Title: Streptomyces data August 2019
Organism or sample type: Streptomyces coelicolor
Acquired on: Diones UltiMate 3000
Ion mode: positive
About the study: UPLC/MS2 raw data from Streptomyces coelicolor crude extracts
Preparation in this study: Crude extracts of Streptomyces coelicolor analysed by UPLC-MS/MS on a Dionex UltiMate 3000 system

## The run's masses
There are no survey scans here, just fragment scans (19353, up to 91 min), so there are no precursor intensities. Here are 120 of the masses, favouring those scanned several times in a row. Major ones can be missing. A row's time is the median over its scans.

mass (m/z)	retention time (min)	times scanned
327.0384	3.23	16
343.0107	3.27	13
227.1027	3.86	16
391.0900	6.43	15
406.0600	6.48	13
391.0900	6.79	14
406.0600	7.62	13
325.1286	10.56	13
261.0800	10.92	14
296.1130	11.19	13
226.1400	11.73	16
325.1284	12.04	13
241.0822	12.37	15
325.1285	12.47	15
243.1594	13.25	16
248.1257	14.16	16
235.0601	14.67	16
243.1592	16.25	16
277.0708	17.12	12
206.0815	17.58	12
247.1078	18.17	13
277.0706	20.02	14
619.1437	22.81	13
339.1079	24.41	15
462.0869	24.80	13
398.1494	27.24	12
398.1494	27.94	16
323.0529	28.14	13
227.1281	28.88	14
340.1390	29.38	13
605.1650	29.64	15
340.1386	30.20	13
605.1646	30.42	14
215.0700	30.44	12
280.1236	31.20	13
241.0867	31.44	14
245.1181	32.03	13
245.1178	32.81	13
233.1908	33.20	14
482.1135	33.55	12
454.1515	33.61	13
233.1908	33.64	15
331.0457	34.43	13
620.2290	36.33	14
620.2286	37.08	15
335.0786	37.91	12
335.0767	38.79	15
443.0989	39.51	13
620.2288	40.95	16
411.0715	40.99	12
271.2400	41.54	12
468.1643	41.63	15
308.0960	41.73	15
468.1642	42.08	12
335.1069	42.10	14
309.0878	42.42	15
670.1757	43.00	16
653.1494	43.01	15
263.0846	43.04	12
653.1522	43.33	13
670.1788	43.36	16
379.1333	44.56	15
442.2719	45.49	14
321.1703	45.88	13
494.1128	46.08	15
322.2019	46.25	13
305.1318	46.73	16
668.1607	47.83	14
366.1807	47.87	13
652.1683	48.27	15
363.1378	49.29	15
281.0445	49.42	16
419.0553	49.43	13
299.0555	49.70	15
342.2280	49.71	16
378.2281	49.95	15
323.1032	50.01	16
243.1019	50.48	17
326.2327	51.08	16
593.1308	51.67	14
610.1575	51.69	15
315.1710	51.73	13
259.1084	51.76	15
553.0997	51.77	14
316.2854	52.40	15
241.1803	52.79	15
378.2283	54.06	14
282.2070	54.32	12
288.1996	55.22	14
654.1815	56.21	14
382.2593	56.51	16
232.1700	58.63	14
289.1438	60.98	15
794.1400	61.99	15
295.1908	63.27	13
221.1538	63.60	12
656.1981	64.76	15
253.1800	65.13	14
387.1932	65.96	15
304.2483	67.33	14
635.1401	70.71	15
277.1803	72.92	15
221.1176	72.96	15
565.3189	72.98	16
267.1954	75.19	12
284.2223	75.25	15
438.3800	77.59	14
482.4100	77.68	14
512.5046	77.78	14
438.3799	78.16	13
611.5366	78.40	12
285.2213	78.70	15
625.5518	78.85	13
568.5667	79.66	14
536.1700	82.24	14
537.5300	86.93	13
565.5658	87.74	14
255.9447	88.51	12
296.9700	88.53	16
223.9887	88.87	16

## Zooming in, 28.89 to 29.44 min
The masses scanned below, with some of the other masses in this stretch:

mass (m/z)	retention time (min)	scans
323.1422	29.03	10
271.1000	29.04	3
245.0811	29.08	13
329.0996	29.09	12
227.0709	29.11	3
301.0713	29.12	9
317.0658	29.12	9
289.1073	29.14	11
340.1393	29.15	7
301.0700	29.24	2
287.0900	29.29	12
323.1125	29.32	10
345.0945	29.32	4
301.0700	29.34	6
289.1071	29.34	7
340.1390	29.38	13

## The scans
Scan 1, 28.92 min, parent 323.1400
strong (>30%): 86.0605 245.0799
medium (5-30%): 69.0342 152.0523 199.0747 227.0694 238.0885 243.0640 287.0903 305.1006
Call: Likely formula C16H22N2O3S ([M+H]+, ion C16H23N2O3S+). Much of the strong signal is not assigned to this ion.

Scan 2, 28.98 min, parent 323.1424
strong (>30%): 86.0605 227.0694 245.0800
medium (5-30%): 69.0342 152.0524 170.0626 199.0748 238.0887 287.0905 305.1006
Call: Likely formula C16H22N2O3S ([M+H]+, ion C16H23N2O3S+). Confidence 0.84.
Peak formulas, by exact mass:
- m/z 238.0887 C12H16NO2S+ (loss of C4H7NO)
- m/z 199.0748 C13H11O2+
- m/z 170.0626 C8H12NOS+ (loss of C8H11NO2)
- m/z 152.0524 C8H10NS+ (loss of C8H13NO3)
- m/z 86.0605 C4H8NO+
- m/z 69.0342 C4H5O+

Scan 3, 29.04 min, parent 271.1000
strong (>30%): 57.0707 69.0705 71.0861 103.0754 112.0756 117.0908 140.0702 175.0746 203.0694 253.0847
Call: By mass alone: 103.0754 C5H11O2+, 71.0861 C5H11+, 69.0705 C5H9+. No confident formula. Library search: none.

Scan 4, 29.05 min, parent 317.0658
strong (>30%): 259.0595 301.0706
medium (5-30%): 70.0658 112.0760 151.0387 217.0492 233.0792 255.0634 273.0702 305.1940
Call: The ion is C16H13O7+. Confidence 0.99.
Peak formulas, by exact mass:
- m/z 259.0595 C14H11O5+ (loss of C2H2O2)
- m/z 255.0634 C15H11O4+ (loss of CH2O3)
- m/z 233.0792 C13H13O4+ (loss of C3O3)
- m/z 217.0492 C12H9O4+ (loss of C4H4O3)
- m/z 151.0387 C8H7O3+ (loss of C8H6O4)

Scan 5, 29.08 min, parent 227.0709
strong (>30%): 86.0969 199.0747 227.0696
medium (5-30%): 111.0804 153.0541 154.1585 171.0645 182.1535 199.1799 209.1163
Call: Neutral losses: CO to 199.0747. By mass alone: 86.0969 C5H12N+. No confident formula. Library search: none.

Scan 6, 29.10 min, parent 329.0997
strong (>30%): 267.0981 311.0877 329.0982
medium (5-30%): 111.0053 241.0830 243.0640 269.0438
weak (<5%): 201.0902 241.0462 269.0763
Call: Likely formula C16H18O6 ([M+Na]+, ion C16H18NaO6+). Confidence 0.80.
Peak formulas, by exact mass:
- m/z 329.0982 C16H18NaO6+ precursor
- m/z 311.0877 C16H16NaO5+ (loss of H2O)
- m/z 267.0981 C15H16NaO3+ (loss of CH2O3)
- m/z 243.0640 C14H11O4+
- m/z 241.0830 C13H14NaO3+ (loss of C3H4O3)
- m/z 241.0462 C12H10NaO4+ (loss of C4H8O2)
- m/z 201.0902 C13H13O2+ (loss of C3H5NaO4)
- m/z 111.0053 C3H4NaO3+

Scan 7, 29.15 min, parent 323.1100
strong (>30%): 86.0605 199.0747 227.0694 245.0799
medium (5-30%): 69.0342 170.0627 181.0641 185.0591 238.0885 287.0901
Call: By mass alone: 86.0605 C4H8NO+, 69.0342 C4H5O+. No confident formula. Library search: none.

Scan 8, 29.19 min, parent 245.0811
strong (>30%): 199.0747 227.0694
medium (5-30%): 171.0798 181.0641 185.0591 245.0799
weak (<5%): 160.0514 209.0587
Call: The ion is C14H13O4+. Confidence 1.00.
Peak formulas, by exact mass:
- m/z 245.0799 C14H13O4+ precursor
- m/z 227.0694 C14H11O3+ (loss of H2O)
- m/z 209.0587 C14H9O2+ (loss of 2 H2O)
- m/z 199.0747 C13H11O2+ (loss of CH2O2)
- m/z 185.0591 C12H9O2+ (loss of C2H4O2)
- m/z 181.0641 C13H9O+ (loss of CH2O2 + H2O)
- m/z 171.0798 C12H11O+ (loss of C2H2O3)

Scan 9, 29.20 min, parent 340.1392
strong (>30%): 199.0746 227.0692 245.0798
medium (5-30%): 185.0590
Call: Likely formula C16H18O7 ([M+NH4]+, ion C16H22NO7+). Confidence 0.99.
Peak formulas, by exact mass:
- m/z 245.0798 C14H13O4+
- m/z 227.0692 C14H11O3+
- m/z 199.0746 C13H11O2+
- m/z 185.0590 C12H9O2+

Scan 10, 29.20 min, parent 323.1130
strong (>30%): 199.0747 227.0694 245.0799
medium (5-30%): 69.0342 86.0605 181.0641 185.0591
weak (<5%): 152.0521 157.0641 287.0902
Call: Best ion formula, uncertain: C16H19O7+. Confidence 0.90.
Peak formulas, by exact mass:
- m/z 287.0902 C16H15O5+ (loss of 2 H2O)
- m/z 245.0799 C14H13O4+ (loss of C2H6O3)
- m/z 227.0694 C14H11O3+
- m/z 199.0747 C13H11O2+ (loss of C3H8O5)
- m/z 185.0591 C12H9O2+ (loss of C4H10O5)
- m/z 181.0641 C13H9O+
- m/z 69.0342 C4H5O+

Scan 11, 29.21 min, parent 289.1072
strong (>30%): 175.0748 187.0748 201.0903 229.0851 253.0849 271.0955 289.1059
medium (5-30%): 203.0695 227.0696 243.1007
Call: The ion is C16H17O5+. Confidence 1.00.
Peak formulas, by exact mass:
- m/z 289.1059 C16H17O5+ precursor
- m/z 271.0955 C16H15O4+ (loss of H2O)
- m/z 253.0849 C16H13O3+ (loss of 2 H2O)
- m/z 243.1007 C15H15O3+ (loss of CH2O2)
- m/z 229.0851 C14H13O3+ (loss of C2H4O2)
- m/z 227.0696 C14H11O3+ (loss of C2H6O2)
- m/z 203.0695 C12H11O3+ (loss of C4H6O2)
- m/z 201.0903 C13H13O2+ (loss of C3H4O3)
- m/z 187.0748 C12H11O2+ (loss of C4H6O3)
- m/z 175.0748 C11H11O2+ (loss of C5H6O3)
Chance of each structure for C16H16O5 [M+H]+:
- 5-Deoxodihydrokalafungin, CC1OC(CC(=O)O)CC2=C1C(=O)c1c(O)cccc1C2 (0.18)
- none of these (0.82)

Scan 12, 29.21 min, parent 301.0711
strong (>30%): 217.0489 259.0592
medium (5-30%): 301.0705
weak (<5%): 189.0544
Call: The ion is C16H13O6+. Confidence 1.00.
Peak formulas, by exact mass:
- m/z 301.0705 C16H13O6+ precursor
- m/z 259.0592 C14H11O5+ (loss of C2H2O)
- m/z 217.0489 C12H9O4+ (loss of C4H4O2)

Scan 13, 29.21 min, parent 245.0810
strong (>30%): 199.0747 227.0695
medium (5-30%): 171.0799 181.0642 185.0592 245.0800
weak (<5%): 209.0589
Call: The ion is C14H13O4+. Confidence 1.00.
Peak formulas, by exact mass:
- m/z 245.0800 C14H13O4+ precursor
- m/z 227.0695 C14H11O3+ (loss of H2O)
- m/z 209.0589 C14H9O2+ (loss of 2 H2O)
- m/z 199.0747 C13H11O2+ (loss of CH2O2)
- m/z 185.0592 C12H9O2+ (loss of C2H4O2)
- m/z 181.0642 C13H9O+ (loss of CH2O2 + H2O)
- m/z 171.0799 C12H11O+ (loss of C2H2O3)

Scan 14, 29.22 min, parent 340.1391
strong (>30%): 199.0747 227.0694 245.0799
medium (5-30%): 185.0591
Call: Likely formula C16H18O7 ([M+NH4]+, ion C16H22NO7+). Confidence 0.99.
Peak formulas, by exact mass:
- m/z 245.0799 C14H13O4+
- m/z 227.0694 C14H11O3+
- m/z 199.0747 C13H11O2+
- m/z 185.0591 C12H9O2+

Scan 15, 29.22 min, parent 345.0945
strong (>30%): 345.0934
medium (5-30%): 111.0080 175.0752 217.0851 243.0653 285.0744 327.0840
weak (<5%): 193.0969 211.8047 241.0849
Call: Likely formula C16H18O7 ([M+Na]+, ion C16H18NaO7+). Another ion of the same compound would help confirm this. Confidence 0.91.
Peak formulas, by exact mass:
- m/z 345.0934 C16H18NaO7+ precursor
- m/z 327.0840 C16H16NaO6+ (loss of H2O)
- m/z 243.0653 C14H11O4+
- m/z 241.0849 C15H13O3+
- m/z 217.0851 C13H13O3+ (loss of C3H5NaO4)
- m/z 175.0752 C11H11O2+ (loss of C5H7NaO5)
- m/z 111.0080 C5H3O3+

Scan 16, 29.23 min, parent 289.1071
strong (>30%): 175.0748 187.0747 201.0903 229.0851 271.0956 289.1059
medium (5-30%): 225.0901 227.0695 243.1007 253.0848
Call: The ion is C16H17O5+. Confidence 1.00.
Peak formulas, by exact mass:
- m/z 289.1059 C16H17O5+ precursor
- m/z 271.0956 C16H15O4+ (loss of H2O)
- m/z 253.0848 C16H13O3+ (loss of 2 H2O)
- m/z 243.1007 C15H15O3+ (loss of CH2O2)
- m/z 229.0851 C14H13O3+ (loss of C2H4O2)
- m/z 227.0695 C14H11O3+ (loss of C2H6O2)
- m/z 225.0901 C15H13O2+ (loss of CH2O2 + H2O)
- m/z 201.0903 C13H13O2+ (loss of C3H4O3)
- m/z 187.0747 C12H11O2+ (loss of C4H6O3)
- m/z 175.0748 C11H11O2+ (loss of C5H6O3)
Chance of each structure for C16H16O5 [M+H]+:
- 5-Deoxodihydrokalafungin, CC1OC(CC(=O)O)CC2=C1C(=O)c1c(O)cccc1C2 (0.18)
- none of these (0.82)

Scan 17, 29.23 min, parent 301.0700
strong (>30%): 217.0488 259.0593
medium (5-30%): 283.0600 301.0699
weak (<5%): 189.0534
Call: The ion is C16H13O6+. Confidence 1.00.
Peak formulas, by exact mass:
- m/z 301.0699 C16H13O6+ precursor
- m/z 283.0600 C16H11O5+ (loss of H2O)
- m/z 259.0593 C14H11O5+ (loss of C2H2O)
- m/z 217.0488 C12H9O4+ (loss of C4H4O2)

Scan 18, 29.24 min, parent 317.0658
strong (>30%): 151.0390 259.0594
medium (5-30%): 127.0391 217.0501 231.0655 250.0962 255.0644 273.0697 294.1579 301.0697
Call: The ion is C16H13O7+. Confidence 0.99.
Peak formulas, by exact mass:
- m/z 259.0594 C14H11O5+ (loss of C2H2O2)
- m/z 255.0644 C15H11O4+ (loss of CH2O3)
- m/z 231.0655 C13H11O4+ (loss of C3H2O3)
- m/z 217.0501 C12H9O4+ (loss of C4H4O3)
- m/z 151.0390 C8H7O3+ (loss of C8H6O4)
- m/z 127.0391 C6H7O3+ (loss of C10H6O4)

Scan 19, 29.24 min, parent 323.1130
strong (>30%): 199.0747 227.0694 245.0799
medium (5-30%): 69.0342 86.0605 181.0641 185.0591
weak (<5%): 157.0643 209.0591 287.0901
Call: Comes out with scan 15, and the two masses fit one molecule, C16H18O7, as [M+Na]+ there and [M+H]+ here. That would make the ion C16H19O7+.
Peak formulas, by exact mass:
- m/z 245.0799 C14H13O4+ (loss of C2H6O3)
- m/z 227.0694 C14H11O3+
- m/z 199.0747 C13H11O2+ (loss of C3H8O5)
- m/z 185.0591 C12H9O2+ (loss of C4H10O5)
- m/z 181.0641 C13H9O+
- m/z 69.0342 C4H5O+
Chance of each structure for C16H18O7 [M+H]+:
- CC(=O)OC(CC(=O)O)CC1CC(=O)c2c(O)cccc2C1O (in silico) (0.12)
- none of these (0.88)

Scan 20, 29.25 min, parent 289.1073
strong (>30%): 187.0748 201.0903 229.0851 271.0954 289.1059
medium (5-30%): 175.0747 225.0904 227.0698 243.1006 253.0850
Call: The ion is C16H17O5+. Confidence 1.00.
Peak formulas, by exact mass:
- m/z 289.1059 C16H17O5+ precursor
- m/z 271.0954 C16H15O4+ (loss of H2O)
- m/z 253.0850 C16H13O3+ (loss of 2 H2O)
- m/z 243.1006 C15H15O3+ (loss of CH2O2)
- m/z 229.0851 C14H13O3+ (loss of C2H4O2)
- m/z 227.0698 C14H11O3+ (loss of C2H6O2)
- m/z 225.0904 C15H13O2+ (loss of CH2O2 + H2O)
- m/z 201.0903 C13H13O2+ (loss of C3H4O3)
- m/z 187.0748 C12H11O2+ (loss of C4H6O3)
- m/z 175.0747 C11H11O2+ (loss of C5H6O3)
Chance of each structure for C16H16O5 [M+H]+:
- 5-Deoxodihydrokalafungin, CC1OC(CC(=O)O)CC2=C1C(=O)c1c(O)cccc1C2 (0.18)
- none of these (0.82)

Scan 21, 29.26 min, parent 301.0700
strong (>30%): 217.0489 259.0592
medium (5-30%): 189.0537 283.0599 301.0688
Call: The ion is C16H13O6+. Confidence 1.00.
Peak formulas, by exact mass:
- m/z 301.0688 C16H13O6+ precursor
- m/z 283.0599 C16H11O5+ (loss of H2O)
- m/z 259.0592 C14H11O5+ (loss of C2H2O)
- m/z 217.0489 C12H9O4+ (loss of C4H4O2)
- m/z 189.0537 C11H9O3+ (loss of C5H4O3)

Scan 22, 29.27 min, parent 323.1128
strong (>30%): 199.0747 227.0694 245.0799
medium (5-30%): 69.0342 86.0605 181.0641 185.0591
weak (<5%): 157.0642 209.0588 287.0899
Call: Comes out with scan 15, and together they fit one molecule, C16H18O7, as [M+Na]+ there and [M+H]+ here. That would make the ion C16H19O7+.
Peak formulas, by exact mass:
- m/z 245.0799 C14H13O4+ (loss of C2H6O3)
- m/z 227.0694 C14H11O3+
- m/z 199.0747 C13H11O2+ (loss of C3H8O5)
- m/z 185.0591 C12H9O2+ (loss of C4H10O5)
- m/z 181.0641 C13H9O+
- m/z 69.0342 C4H5O+
Chance of each structure for C16H18O7 [M+H]+:
- CC(=O)OC(CC(=O)O)CC1CC(=O)c2c(O)cccc2C1O (in silico) (0.12)
- none of these (0.88)

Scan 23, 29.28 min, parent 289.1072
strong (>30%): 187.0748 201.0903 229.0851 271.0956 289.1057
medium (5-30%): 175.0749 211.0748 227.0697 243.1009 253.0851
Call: The ion is C16H17O5+. Confidence 1.00.
Peak formulas, by exact mass:
- m/z 289.1057 C16H17O5+ precursor
- m/z 271.0956 C16H15O4+ (loss of H2O)
- m/z 253.0851 C16H13O3+ (loss of 2 H2O)
- m/z 243.1009 C15H15O3+ (loss of CH2O2)
- m/z 229.0851 C14H13O3+ (loss of C2H4O2)
- m/z 227.0697 C14H11O3+ (loss of C2H6O2)
- m/z 211.0748 C14H11O2+ (loss of C2H6O3)
- m/z 201.0903 C13H13O2+ (loss of C3H4O3)
- m/z 187.0748 C12H11O2+ (loss of C4H6O3)
- m/z 175.0749 C11H11O2+ (loss of C5H6O3)
Chance of each structure for C16H16O5 [M+H]+:
- 5-Deoxodihydrokalafungin, CC1OC(CC(=O)O)CC2=C1C(=O)c1c(O)cccc1C2 (0.18)
- none of these (0.82)

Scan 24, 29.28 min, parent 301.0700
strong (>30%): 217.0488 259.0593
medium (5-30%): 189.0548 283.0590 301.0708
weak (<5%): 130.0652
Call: The ion is C16H13O6+. Confidence 1.00.
Peak formulas, by exact mass:
- m/z 301.0708 C16H13O6+ precursor
- m/z 283.0590 C16H11O5+ (loss of H2O)
- m/z 259.0593 C14H11O5+ (loss of C2H2O)
- m/z 217.0488 C12H9O4+ (loss of C4H4O2)
- m/z 189.0548 C11H9O3+ (loss of C5H4O3)

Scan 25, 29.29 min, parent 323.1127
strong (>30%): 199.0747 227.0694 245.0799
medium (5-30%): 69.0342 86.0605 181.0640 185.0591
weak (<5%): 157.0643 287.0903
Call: Elutes with scan 15, and together they fit one molecule, C16H18O7, as [M+Na]+ there and [M+H]+ here. The ion is then C16H19O7+.
Peak formulas, by exact mass:
- m/z 245.0799 C14H13O4+ (loss of C2H6O3)
- m/z 227.0694 C14H11O3+
- m/z 199.0747 C13H11O2+ (loss of C3H8O5)
- m/z 185.0591 C12H9O2+ (loss of C4H10O5)
- m/z 181.0640 C13H9O+
- m/z 69.0342 C4H5O+
Chance of each structure for C16H18O7 [M+H]+:
- CC(=O)OC(CC(=O)O)CC1CC(=O)c2c(O)cccc2C1O (in silico) (0.12)
- none of these (0.88)

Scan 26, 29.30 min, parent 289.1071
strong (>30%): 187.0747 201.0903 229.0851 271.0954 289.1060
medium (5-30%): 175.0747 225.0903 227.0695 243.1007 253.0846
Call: The ion is C16H17O5+. Confidence 1.00.
Peak formulas, by exact mass:
- m/z 289.1060 C16H17O5+ precursor
- m/z 271.0954 C16H15O4+ (loss of H2O)
- m/z 253.0846 C16H13O3+ (loss of 2 H2O)
- m/z 243.1007 C15H15O3+ (loss of CH2O2)
- m/z 229.0851 C14H13O3+ (loss of C2H4O2)
- m/z 227.0695 C14H11O3+ (loss of C2H6O2)
- m/z 225.0903 C15H13O2+ (loss of CH2O2 + H2O)
- m/z 201.0903 C13H13O2+ (loss of C3H4O3)
- m/z 187.0747 C12H11O2+ (loss of C4H6O3)
- m/z 175.0747 C11H11O2+ (loss of C5H6O3)
Chance of each structure for C16H16O5 [M+H]+:
- 5-Deoxodihydrokalafungin, CC1OC(CC(=O)O)CC2=C1C(=O)c1c(O)cccc1C2 (0.18)
- none of these (0.82)

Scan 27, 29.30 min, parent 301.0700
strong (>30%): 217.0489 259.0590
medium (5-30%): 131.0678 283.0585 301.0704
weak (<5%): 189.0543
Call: The ion is C16H13O6+. Confidence 1.00.
Peak formulas, by exact mass:
- m/z 301.0704 C16H13O6+ precursor
- m/z 283.0585 C16H11O5+ (loss of H2O)
- m/z 259.0590 C14H11O5+ (loss of C2H2O)
- m/z 217.0489 C12H9O4+ (loss of C4H4O2)

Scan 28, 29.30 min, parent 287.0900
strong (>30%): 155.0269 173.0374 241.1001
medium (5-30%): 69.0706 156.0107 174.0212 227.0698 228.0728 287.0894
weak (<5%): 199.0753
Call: Best ion formula, uncertain: C16H15O5+. Another ion of the same compound would help confirm this.

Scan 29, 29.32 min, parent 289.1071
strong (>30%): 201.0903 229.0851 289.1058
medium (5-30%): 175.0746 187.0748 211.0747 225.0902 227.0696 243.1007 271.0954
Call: The ion is C16H17O5+. Confidence 1.00.
Peak formulas, by exact mass:
- m/z 289.1058 C16H17O5+ precursor
- m/z 271.0954 C16H15O4+ (loss of H2O)
- m/z 243.1007 C15H15O3+ (loss of CH2O2)
- m/z 229.0851 C14H13O3+ (loss of C2H4O2)
- m/z 227.0696 C14H11O3+ (loss of C2H6O2)
- m/z 225.0902 C15H13O2+ (loss of CH2O2 + H2O)
- m/z 211.0747 C14H11O2+ (loss of C2H6O3)
- m/z 201.0903 C13H13O2+ (loss of C3H4O3)
- m/z 187.0748 C12H11O2+ (loss of C4H6O3)
- m/z 175.0746 C11H11O2+ (loss of C5H6O3)

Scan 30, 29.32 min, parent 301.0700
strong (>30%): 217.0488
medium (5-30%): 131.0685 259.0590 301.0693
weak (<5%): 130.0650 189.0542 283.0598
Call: The ion is C16H13O6+. Confidence 1.00.
Peak formulas, by exact mass:
- m/z 301.0693 C16H13O6+ precursor
- m/z 259.0590 C14H11O5+ (loss of C2H2O)
- m/z 217.0488 C12H9O4+ (loss of C4H4O2)

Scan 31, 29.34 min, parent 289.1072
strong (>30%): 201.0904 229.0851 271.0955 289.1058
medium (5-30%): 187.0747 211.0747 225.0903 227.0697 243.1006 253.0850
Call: The ion is C16H17O5+. Confidence 1.00.
Peak formulas, by exact mass:
- m/z 289.1058 C16H17O5+ precursor
- m/z 271.0955 C16H15O4+ (loss of H2O)
- m/z 253.0850 C16H13O3+ (loss of 2 H2O)
- m/z 243.1006 C15H15O3+ (loss of CH2O2)
- m/z 229.0851 C14H13O3+ (loss of C2H4O2)
- m/z 227.0697 C14H11O3+ (loss of C2H6O2)
- m/z 225.0903 C15H13O2+ (loss of CH2O2 + H2O)
- m/z 211.0747 C14H11O2+ (loss of C2H6O3)
- m/z 201.0904 C13H13O2+ (loss of C3H4O3)
- m/z 187.0747 C12H11O2+ (loss of C4H6O3)

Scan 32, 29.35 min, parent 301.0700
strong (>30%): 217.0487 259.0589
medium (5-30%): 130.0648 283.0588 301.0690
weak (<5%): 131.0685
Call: The ion is C16H13O6+. Confidence 1.00.
Peak formulas, by exact mass:
- m/z 301.0690 C16H13O6+ precursor
- m/z 283.0588 C16H11O5+ (loss of H2O)
- m/z 259.0589 C14H11O5+ (loss of C2H2O)
- m/z 217.0487 C12H9O4+ (loss of C4H4O2)

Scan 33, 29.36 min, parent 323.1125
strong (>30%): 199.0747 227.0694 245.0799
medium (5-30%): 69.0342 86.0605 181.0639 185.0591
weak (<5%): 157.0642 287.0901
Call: Comes out with scan 15, and the two masses fit one molecule, C16H18O7, as [M+Na]+ there and [M+H]+ here. So this ion is probably C16H19O7+.
Peak formulas, by exact mass:
- m/z 245.0799 C14H13O4+ (loss of C2H6O3)
- m/z 227.0694 C14H11O3+
- m/z 199.0747 C13H11O2+ (loss of C3H8O5)
- m/z 185.0591 C12H9O2+ (loss of C4H10O5)
- m/z 181.0639 C13H9O+
- m/z 69.0342 C4H5O+
Chance of each structure for C16H18O7 [M+H]+:
- CC(=O)OC(CC(=O)O)CC1CC(=O)c2c(O)cccc2C1O (in silico) (0.12)
- none of these (0.88)

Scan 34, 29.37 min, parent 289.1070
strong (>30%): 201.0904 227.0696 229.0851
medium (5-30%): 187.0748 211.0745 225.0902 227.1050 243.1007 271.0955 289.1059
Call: The ion is C16H17O5+. Confidence 1.00.
Peak formulas, by exact mass:
- m/z 289.1059 C16H17O5+ precursor
- m/z 271.0955 C16H15O4+ (loss of H2O)
- m/z 243.1007 C15H15O3+ (loss of CH2O2)
- m/z 229.0851 C14H13O3+ (loss of C2H4O2)
- m/z 227.1050 C15H15O2+ (loss of CH2O3)
- m/z 227.0696 C14H11O3+ (loss of C2H6O2)
- m/z 225.0902 C15H13O2+ (loss of CH2O2 + H2O)
- m/z 211.0745 C14H11O2+ (loss of C2H6O3)
- m/z 201.0904 C13H13O2+ (loss of C3H4O3)
- m/z 187.0748 C12H11O2+ (loss of C4H6O3)

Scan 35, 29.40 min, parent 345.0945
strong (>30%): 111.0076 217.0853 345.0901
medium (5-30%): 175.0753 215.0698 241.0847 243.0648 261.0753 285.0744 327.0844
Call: Neutral losses: H2O to 327.0844. By mass alone: 111.0076 C5H3O3+. No confident formula. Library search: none.

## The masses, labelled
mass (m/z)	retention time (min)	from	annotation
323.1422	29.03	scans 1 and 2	probably C16H22N2O3S [M+H]+ (the spectrum may be mixed)
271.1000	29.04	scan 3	no label
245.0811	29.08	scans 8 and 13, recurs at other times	C14H13O4+ (perhaps background, or a peak's tail)
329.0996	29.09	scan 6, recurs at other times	probably C16H18O6 [M+Na]+ (perhaps background, or a peak's tail)
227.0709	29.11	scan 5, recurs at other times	no label (perhaps background, or a peak's tail)
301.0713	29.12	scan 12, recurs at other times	C16H13O6+ (perhaps background, or a peak's tail)
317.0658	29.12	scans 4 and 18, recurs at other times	C16H13O7+ (perhaps background, or a peak's tail)
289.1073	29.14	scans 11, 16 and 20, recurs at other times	C16H17O5+ (perhaps background, or a peak's tail)
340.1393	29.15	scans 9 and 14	probably C16H18O7 [M+NH4]+
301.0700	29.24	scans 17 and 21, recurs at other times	C16H13O6+ (perhaps background, or a peak's tail)
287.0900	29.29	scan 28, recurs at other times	tentatively C16H15O5+ (perhaps background, or a peak's tail)
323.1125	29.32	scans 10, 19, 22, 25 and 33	probably C16H18O7 [M+H]+
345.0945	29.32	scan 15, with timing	probably [M+Na]+ of the molecule that gives 323.1125 (C16H18O7)
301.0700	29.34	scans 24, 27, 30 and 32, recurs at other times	C16H13O6+ (perhaps background, or a peak's tail)
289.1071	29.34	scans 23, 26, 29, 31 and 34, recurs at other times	C16H17O5+ (perhaps background, or a peak's tail)
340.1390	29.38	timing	probably [M+NH4]+ of the molecule that gives 323.1125 (C16H18O7)

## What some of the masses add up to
- At 29.32 min, 3 masses probably come from one molecule, C16H18O7: 323.1125 [M+H]+, 345.0945 [M+Na]+ and 340.1390 [M+NH4]+.